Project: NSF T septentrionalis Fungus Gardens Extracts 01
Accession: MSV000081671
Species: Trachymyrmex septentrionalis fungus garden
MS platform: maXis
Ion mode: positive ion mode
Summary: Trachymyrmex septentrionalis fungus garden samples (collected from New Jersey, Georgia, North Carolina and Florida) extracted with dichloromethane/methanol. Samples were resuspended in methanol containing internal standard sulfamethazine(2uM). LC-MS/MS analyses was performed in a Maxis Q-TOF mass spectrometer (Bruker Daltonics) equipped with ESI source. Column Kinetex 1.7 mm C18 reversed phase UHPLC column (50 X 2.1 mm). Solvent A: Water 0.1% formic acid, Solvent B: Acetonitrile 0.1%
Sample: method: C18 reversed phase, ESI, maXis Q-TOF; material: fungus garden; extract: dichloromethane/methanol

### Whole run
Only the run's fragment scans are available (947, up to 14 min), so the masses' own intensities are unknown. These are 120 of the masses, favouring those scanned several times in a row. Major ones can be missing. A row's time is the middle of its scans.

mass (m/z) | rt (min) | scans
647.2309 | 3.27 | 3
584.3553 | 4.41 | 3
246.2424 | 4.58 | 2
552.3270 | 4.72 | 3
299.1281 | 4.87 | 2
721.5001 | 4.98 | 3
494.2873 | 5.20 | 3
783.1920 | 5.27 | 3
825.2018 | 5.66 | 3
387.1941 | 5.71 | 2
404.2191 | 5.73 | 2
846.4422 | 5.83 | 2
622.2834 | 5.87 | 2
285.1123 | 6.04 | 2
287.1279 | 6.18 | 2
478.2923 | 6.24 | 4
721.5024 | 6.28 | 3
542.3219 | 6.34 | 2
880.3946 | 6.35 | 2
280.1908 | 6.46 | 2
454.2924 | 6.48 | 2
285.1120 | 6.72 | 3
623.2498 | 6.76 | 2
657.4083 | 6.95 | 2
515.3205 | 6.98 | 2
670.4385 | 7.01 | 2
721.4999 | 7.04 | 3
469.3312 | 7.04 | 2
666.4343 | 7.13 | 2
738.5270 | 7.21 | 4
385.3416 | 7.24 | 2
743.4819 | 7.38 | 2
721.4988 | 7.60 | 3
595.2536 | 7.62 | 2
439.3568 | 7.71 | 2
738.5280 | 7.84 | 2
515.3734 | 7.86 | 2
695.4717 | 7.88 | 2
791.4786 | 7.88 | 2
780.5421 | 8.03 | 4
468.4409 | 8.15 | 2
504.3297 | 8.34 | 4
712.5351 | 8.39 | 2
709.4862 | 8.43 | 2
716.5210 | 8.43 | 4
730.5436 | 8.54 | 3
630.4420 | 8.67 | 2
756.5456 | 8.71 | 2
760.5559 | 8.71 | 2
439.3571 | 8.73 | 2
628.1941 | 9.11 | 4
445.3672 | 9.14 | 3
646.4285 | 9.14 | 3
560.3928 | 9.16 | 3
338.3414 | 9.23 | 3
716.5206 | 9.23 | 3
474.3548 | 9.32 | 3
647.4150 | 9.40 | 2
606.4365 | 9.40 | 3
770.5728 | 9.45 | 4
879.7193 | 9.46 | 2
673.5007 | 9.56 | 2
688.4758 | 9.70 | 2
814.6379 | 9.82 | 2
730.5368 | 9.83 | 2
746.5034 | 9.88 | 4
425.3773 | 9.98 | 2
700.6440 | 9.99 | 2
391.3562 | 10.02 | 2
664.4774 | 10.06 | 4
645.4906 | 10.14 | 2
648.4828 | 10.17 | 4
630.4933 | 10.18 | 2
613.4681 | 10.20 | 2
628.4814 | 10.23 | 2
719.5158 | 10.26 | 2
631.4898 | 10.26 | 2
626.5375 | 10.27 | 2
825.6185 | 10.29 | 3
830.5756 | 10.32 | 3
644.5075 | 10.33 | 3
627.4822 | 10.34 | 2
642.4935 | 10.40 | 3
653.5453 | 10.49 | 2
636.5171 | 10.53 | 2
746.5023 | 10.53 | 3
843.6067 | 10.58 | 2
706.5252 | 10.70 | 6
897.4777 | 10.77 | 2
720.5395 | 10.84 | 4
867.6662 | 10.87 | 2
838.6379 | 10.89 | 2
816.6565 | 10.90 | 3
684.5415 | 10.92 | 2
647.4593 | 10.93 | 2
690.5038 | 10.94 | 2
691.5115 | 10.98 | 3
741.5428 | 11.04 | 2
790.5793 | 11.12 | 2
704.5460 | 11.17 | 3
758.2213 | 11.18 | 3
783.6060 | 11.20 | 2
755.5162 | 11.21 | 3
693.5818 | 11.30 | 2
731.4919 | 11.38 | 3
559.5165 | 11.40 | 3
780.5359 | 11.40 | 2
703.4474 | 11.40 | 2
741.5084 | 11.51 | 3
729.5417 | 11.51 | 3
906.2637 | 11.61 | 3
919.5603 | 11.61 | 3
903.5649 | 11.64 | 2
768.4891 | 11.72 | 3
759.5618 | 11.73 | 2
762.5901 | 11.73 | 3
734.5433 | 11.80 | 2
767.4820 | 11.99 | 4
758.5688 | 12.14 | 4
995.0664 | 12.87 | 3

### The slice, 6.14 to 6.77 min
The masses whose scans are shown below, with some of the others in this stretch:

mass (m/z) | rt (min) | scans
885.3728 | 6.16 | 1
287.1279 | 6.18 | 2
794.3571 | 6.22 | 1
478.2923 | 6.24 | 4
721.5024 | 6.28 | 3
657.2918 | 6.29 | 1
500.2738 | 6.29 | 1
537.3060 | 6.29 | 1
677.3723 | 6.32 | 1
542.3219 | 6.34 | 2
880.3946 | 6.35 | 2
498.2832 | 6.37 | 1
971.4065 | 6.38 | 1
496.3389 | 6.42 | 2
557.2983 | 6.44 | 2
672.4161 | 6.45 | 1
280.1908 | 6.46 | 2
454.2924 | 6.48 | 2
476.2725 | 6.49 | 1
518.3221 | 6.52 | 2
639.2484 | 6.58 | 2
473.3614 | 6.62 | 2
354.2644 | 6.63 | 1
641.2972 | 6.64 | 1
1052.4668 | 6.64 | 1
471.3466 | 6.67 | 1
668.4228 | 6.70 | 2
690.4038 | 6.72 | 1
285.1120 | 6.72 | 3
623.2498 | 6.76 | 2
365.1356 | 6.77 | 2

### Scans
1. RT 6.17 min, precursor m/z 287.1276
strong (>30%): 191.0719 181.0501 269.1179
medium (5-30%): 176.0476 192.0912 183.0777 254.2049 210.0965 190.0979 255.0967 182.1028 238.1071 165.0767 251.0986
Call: Tentative composition C17H19O4+.

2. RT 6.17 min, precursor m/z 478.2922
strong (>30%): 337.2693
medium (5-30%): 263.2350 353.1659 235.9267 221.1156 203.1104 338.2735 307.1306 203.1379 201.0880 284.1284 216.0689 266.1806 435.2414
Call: Composition C23H45NO7P+; not identified further. A better scan would help confirm this.

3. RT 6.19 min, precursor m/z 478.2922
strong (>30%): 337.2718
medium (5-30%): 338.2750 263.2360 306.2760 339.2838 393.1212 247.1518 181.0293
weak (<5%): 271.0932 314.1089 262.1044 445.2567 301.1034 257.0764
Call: [M+H]+ of LPE 18:2, C23H44NO7P (rule-based lipid annotation). Double-bond position and branching are not determined.
Annotated peaks:
- 337.2718: C21H37O3+ loss of C2H8NO4P
- 271.0932: C9H20O7P+
- 263.2360: C18H31O+
- 262.1044: C7H21NO7P+

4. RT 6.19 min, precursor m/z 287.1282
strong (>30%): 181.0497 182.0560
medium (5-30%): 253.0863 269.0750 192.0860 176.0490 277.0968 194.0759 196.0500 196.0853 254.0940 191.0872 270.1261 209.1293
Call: Tentative composition C17H19O4+. A better scan would help confirm this.
Annotated peaks:
- 253.0863: C16H13O3+
- 181.0497: C9H9O4+ loss of C8H10

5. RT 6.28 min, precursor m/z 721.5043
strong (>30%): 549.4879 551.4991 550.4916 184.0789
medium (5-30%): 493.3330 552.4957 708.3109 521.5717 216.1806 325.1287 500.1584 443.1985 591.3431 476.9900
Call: Tentative composition C38H74O10P+. A better scan would help confirm this. Much of the strong signal is not assigned to this ion.

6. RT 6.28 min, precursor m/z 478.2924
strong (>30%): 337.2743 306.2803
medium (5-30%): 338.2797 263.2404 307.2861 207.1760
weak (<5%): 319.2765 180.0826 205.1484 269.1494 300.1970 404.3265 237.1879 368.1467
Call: [M+H]+ of LPE 18:2, C23H44NO7P (rule-based lipid annotation).
Annotated peaks:
- 337.2743: C21H37O3+ loss of C2H8NO4P
- 306.2803: C20H36NO+ loss of C3H9O6P

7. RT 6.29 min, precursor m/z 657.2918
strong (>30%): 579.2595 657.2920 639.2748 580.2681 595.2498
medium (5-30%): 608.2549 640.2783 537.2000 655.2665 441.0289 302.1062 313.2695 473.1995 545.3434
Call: Tentative composition C36H41N4O8+.

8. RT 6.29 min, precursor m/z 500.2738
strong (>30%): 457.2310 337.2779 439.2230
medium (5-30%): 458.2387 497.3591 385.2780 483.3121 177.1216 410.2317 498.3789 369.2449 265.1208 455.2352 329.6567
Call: Comes out with scan 3, and the two masses fit one molecule, C23H44NO7P, as [M+H]+ there and [M+Na]+ here. Probably LPE 18:2, C23H44NO7P, as [M+Na]+.

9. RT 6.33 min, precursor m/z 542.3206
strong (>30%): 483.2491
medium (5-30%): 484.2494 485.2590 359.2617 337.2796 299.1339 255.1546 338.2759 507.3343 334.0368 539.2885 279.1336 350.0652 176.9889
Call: Tentatively the lipid LPC 18:2 (C26H50NO7P, [M+Na]+).
Annotated peaks:
- 483.2491: C23H41NaO7P+ loss of C3H9N
- 279.1336: C10H25NaO5P+

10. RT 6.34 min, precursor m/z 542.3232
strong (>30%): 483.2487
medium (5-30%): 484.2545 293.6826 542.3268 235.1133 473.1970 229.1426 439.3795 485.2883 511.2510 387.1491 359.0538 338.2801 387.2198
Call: Tentative composition C26H50NNaO7P+. A better scan would help confirm this.

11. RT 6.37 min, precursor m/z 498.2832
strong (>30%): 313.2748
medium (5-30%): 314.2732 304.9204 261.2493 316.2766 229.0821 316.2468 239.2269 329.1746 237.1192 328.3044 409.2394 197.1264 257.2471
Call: Probably LPS 16:0, C22H44NO9P, as [M+H]+.

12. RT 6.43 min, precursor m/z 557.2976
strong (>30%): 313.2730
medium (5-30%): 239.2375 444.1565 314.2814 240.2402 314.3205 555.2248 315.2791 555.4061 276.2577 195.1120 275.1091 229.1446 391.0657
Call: Tentatively the lipid SQMG 16:0 (C25H48O11S, [M+H]+). A better scan would help confirm this.
Annotated peaks:
- 313.2730: C19H37O3+
- 275.1091: C16H19O2S+
- 239.2375: C16H31O+

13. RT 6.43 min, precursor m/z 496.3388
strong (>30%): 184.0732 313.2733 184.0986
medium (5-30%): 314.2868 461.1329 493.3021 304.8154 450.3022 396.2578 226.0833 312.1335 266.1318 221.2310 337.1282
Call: Composition C24H51NO7P+; not identified further.

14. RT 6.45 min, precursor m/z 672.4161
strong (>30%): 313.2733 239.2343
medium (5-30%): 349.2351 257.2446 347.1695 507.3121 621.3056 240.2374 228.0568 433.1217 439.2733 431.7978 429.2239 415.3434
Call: Tentative composition C31H62NO14+.
Annotated peaks:
- 415.3434: C24H47O5+
- 347.1695: C16H27O8+
- 313.2733: C19H37O3+

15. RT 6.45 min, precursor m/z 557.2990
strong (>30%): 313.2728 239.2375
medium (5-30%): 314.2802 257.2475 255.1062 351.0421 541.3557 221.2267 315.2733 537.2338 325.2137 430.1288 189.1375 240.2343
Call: Tentatively the lipid SQMG 16:0 (C25H48O11S, [M+H]+).
Annotated peaks:
- 313.2728: C19H37O3+
- 257.2475: C16H33O2+
- 255.1062: C9H19O8+
- 239.2375: C16H31O+
- 221.2267: C16H29+

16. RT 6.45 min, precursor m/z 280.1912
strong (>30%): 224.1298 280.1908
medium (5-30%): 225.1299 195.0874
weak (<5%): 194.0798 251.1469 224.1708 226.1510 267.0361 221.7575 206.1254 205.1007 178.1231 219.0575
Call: Tentative composition C16H26NO3+. A better scan would help confirm this.

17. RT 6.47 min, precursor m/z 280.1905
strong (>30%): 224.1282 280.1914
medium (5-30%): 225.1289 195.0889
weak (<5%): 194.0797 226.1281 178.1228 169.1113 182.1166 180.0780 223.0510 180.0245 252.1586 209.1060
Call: Ion C16H26NO3+, likely [M+H]+ of C16H25NO3; structure open.
Annotated peaks:
- 280.1914: precursor
- 224.1282: C12H18NO3+ loss of C4H8

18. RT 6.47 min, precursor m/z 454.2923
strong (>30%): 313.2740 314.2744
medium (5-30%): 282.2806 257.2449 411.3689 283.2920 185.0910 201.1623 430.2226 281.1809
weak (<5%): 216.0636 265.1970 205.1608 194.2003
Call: Fragments are those of a lysophosphatidylethanolamine. Mass fits LPE 16:0, C21H44NO7P, as [M+H]+. The spectrum gives chain length, not branching or attachment site.
Annotated peaks:
- 313.2740: C19H37O3+ loss of C2H8NO4P
- 216.0636: C5H15NO6P+

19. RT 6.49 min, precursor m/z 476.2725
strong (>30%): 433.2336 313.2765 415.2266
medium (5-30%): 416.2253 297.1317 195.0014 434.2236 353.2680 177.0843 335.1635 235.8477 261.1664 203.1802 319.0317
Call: Tentatively the lipid LPE 16:0 (C21H44NO7P, [M+Na]+).

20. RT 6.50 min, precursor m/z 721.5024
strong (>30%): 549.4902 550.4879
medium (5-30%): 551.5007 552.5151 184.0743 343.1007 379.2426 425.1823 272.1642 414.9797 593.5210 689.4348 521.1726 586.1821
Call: Tentative composition C38H74O10P+.

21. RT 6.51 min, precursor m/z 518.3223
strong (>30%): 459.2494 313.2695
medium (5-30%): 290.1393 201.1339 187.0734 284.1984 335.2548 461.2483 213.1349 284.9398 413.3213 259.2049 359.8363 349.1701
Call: Tentatively the lipid LPC 16:0 (C24H50NO7P, [M+Na]+).
Annotated peaks:
- 459.2494: C21H41NaO7P+ loss of C3H9N
- 335.2548: C19H36NaO3+ loss of C5H14NO4P
- 259.2049: C18H27O+

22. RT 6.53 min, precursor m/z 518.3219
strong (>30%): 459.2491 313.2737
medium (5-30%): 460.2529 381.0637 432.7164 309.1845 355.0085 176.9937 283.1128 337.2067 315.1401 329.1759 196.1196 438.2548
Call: Tentatively the lipid LPC 16:0 (C24H50NO7P, [M+Na]+).
Annotated peaks:
- 459.2491: C21H41NaO7P+ loss of C3H9N
- 313.2737: C19H37O3+

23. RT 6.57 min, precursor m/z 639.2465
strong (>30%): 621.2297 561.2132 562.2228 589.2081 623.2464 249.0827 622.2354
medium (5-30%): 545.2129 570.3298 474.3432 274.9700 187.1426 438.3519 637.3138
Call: Tentative composition C35H35N4O8+. A better scan would help confirm this.

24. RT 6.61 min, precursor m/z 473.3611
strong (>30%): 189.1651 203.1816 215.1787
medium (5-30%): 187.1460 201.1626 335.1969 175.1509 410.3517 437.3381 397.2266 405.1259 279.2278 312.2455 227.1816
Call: Composition C30H49O4+; not identified further.

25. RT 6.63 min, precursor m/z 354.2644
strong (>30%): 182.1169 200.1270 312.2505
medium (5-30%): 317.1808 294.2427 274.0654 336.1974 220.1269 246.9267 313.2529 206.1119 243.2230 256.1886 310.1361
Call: Tentative composition C20H36NO4+.
Annotated peaks:
- 294.2427: C18H32NO2+ loss of C2H4O2
- 200.1270: C10H18NO3+ loss of C10H18O
- 182.1169: C10H16NO2+ loss of C10H20O2

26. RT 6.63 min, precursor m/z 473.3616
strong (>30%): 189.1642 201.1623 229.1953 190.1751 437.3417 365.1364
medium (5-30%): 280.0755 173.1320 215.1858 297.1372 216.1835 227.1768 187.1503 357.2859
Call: Composition C30H49O4+; not identified further. Much of the strong signal is not assigned to this ion.

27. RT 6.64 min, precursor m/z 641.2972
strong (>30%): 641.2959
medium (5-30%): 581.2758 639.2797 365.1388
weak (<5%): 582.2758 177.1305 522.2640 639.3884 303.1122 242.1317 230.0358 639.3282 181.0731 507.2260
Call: Tentative composition C36H41N4O7+. A better scan would help confirm this.
Annotated peaks:
- 641.2959: precursor
- 581.2758: C34H37N4O5+ loss of C2H4O2
- 522.2640: C34H36NO4+ loss of C2H5N3O3
- 507.2260: C32H31N2O4+ loss of C4H10N2O3
- 303.1122: C19H15N2O2+
Ranked candidates for C36H40N4O7 [M+H]+:
- CCC1c2cc3[nH]c4c(c3C)C(=O)C(O)(C(=O)OC)c4c3nc(cc4[nH]c(cc(n2)C1C)c(C(C)=O)c4C)C(C)C3CCC(=O)OC, p=14%
- CC(=O)OC(C)C1=C(C)c2cc3[nH]c(cc4[nH]c(cc5nc(cc1n2)C(C)=C5CCC(=O)O)c(CCC(=O)O)c4C)c(C)c3C(C)O, p=12%
- CC(=O)OC(C)C1=C(C)c2cc3nc(cc4[nH]c(cc5[nH]c(cc1n2)c(C)c5C(C)O)c(C)c4CCC(=O)O)C(CCC(=O)O)=C3C, p=9%
- other, p=65%

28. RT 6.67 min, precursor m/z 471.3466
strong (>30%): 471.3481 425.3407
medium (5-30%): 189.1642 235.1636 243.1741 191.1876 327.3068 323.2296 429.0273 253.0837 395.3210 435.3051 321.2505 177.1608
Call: Ion C30H47O4+, likely [M+H]+ of C30H46O4; structure open.

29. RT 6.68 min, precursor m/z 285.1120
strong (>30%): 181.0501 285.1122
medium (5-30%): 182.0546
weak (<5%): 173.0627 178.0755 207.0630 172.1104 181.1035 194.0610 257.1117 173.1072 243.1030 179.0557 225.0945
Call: Ion C17H17O4+, likely [M+H]+ of C17H16O4; structure open. A better scan would help confirm this.
Annotated peaks:
- 285.1122: precursor
- 181.0501: C9H9O4+ loss of C8H8
Ranked candidates for C17H16O4 [M+H]+:
- Alpinetin Methyl Ether, COc1cc(OC)c2c(c1)OC(c1ccccc1)CC2=O, p=5%
- Flavokawain b, COc1cc(O)c(C(=O)C=Cc2ccccc2)c(OC)c1, p=4%
- Demethoxymatteucinol, Cc1c(O)c(C)c2c(c1O)C(=O)CC(c1ccccc1)O2, p=4%
- COc1cc(O)c(C=O)c2c1CCC(c1ccccc1)O2, p=3%
- other, p=84%

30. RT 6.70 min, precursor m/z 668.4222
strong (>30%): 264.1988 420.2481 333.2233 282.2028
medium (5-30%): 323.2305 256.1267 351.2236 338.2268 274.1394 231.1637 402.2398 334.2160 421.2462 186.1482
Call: Ion C33H58N5O9+, likely [M+H]+ of C33H57N5O9; structure open.
Annotated peaks:
- 420.2481: C22H34N3O5+
- 351.2236: C14H31N4O6+
- 338.2268: C14H32N3O6+
- 334.2160: C23H28NO+
- 282.2028: C11H28N3O5+
- 274.1394: C11H20N3O5+
- 186.1482: C10H20NO2+
Ranked candidates for C33H57N5O9 [M+H]+:
- Stephensiolide F, CCCCCCC=CCCCC(=O)NC1C(=O)NC(CO)C(=O)NC(CO)C(=O)NC(C(C)C)C(=O)NC(C(C)CC)C(=O)OC1C, p=38%
- other, p=62%

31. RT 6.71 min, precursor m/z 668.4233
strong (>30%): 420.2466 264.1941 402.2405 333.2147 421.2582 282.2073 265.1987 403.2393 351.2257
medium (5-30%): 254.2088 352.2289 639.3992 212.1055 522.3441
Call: Ion C33H58N5O9+, likely [M+H]+ of C33H57N5O9; structure open. A better scan would help confirm this.
Annotated peaks:
- 421.2582: C24H37O6+
- 403.2393: C14H35N4O9+
- 402.2405: C24H34O5+•
- 282.2073: C16H28NO3+
- 212.1055: C12H12N4+•
Ranked candidates for C33H57N5O9 [M+H]+:
- Stephensiolide F, CCCCCCC=CCCCC(=O)NC1C(=O)NC(CO)C(=O)NC(CO)C(=O)NC(C(C)C)C(=O)NC(C(C)CC)C(=O)OC1C, p=28%
- other, p=72%

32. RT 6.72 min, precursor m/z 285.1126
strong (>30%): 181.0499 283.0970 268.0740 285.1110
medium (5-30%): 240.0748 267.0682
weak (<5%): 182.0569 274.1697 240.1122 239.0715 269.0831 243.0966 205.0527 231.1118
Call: Tentative composition C17H17O4+. A better scan would help confirm this.
Annotated peaks:
- 285.1110: precursor
- 181.0499: C9H9O4+ loss of C8H8
Ranked candidates for C17H16O4 [M+H]+:
- Alpinetin Methyl Ether, COc1cc(OC)c2c(c1)OC(c1ccccc1)CC2=O, p=6%
- Flavokawain b, COc1cc(O)c(C(=O)C=Cc2ccccc2)c(OC)c1, p=4%
- other, p=90%

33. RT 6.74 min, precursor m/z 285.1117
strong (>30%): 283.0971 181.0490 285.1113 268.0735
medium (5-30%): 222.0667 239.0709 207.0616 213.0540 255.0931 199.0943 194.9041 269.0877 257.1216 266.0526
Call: Ion C17H17O4+, likely [M+H]+ of C17H16O4; structure open.

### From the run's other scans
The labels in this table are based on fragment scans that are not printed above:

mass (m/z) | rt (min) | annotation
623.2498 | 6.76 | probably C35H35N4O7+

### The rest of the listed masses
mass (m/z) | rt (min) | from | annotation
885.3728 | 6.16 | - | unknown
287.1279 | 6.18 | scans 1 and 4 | tentatively C17H19O4+
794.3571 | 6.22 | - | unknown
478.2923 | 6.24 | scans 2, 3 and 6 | LPE 18:2, C23H44NO7P [M+H]+
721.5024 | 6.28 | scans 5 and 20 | tentatively C38H74O10P+ (the spectrum may be mixed)
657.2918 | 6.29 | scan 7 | tentatively C36H41N4O8+
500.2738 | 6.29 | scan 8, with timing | probably [M+Na]+ of the molecule that gives 478.2923 (LPE 18:2)
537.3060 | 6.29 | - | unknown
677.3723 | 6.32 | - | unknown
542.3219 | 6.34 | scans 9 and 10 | tentatively LPC 18:2, C26H50NO7P [M+Na]+
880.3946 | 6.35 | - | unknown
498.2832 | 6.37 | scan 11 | likely LPS 16:0, C22H44NO9P [M+H]+
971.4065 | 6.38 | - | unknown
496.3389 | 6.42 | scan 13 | probably C24H51NO7P+
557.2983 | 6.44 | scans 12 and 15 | tentatively SQMG 16:0, C25H48O11S [M+H]+
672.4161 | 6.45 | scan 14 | tentatively C31H62NO14+
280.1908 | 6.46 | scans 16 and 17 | probably C16H25NO3 [M+H]+
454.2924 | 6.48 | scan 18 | LPE 16:0, C21H44NO7P [M+H]+
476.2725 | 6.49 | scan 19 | tentatively LPE 16:0, C21H44NO7P [M+Na]+
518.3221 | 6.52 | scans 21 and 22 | tentatively LPC 16:0, C24H50NO7P [M+Na]+
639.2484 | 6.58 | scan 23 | tentatively C35H35N4O8+
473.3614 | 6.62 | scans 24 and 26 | probably C30H49O4+
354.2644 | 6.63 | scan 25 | tentatively C20H36NO4+
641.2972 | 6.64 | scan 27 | tentatively C36H41N4O7+
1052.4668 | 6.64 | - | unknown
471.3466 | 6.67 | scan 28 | probably C30H46O4 [M+H]+
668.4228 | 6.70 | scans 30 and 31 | probably C33H57N5O9 [M+H]+
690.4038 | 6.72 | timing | probably [M+Na]+ of the molecule that gives 668.4228 (C33H57N5O9)
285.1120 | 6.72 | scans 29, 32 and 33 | probably C17H16O4 [M+H]+
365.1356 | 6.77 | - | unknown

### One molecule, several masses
- At 6.24 min, 2 masses probably come from one molecule, LPE 18:2 (C23H44NO7P): 478.2923 [M+H]+ and 500.2738 [M+Na]+.
- At 6.70 min, 2 masses probably come from one molecule, C33H57N5O9: 668.4228 [M+H]+ and 690.4038 [M+Na]+.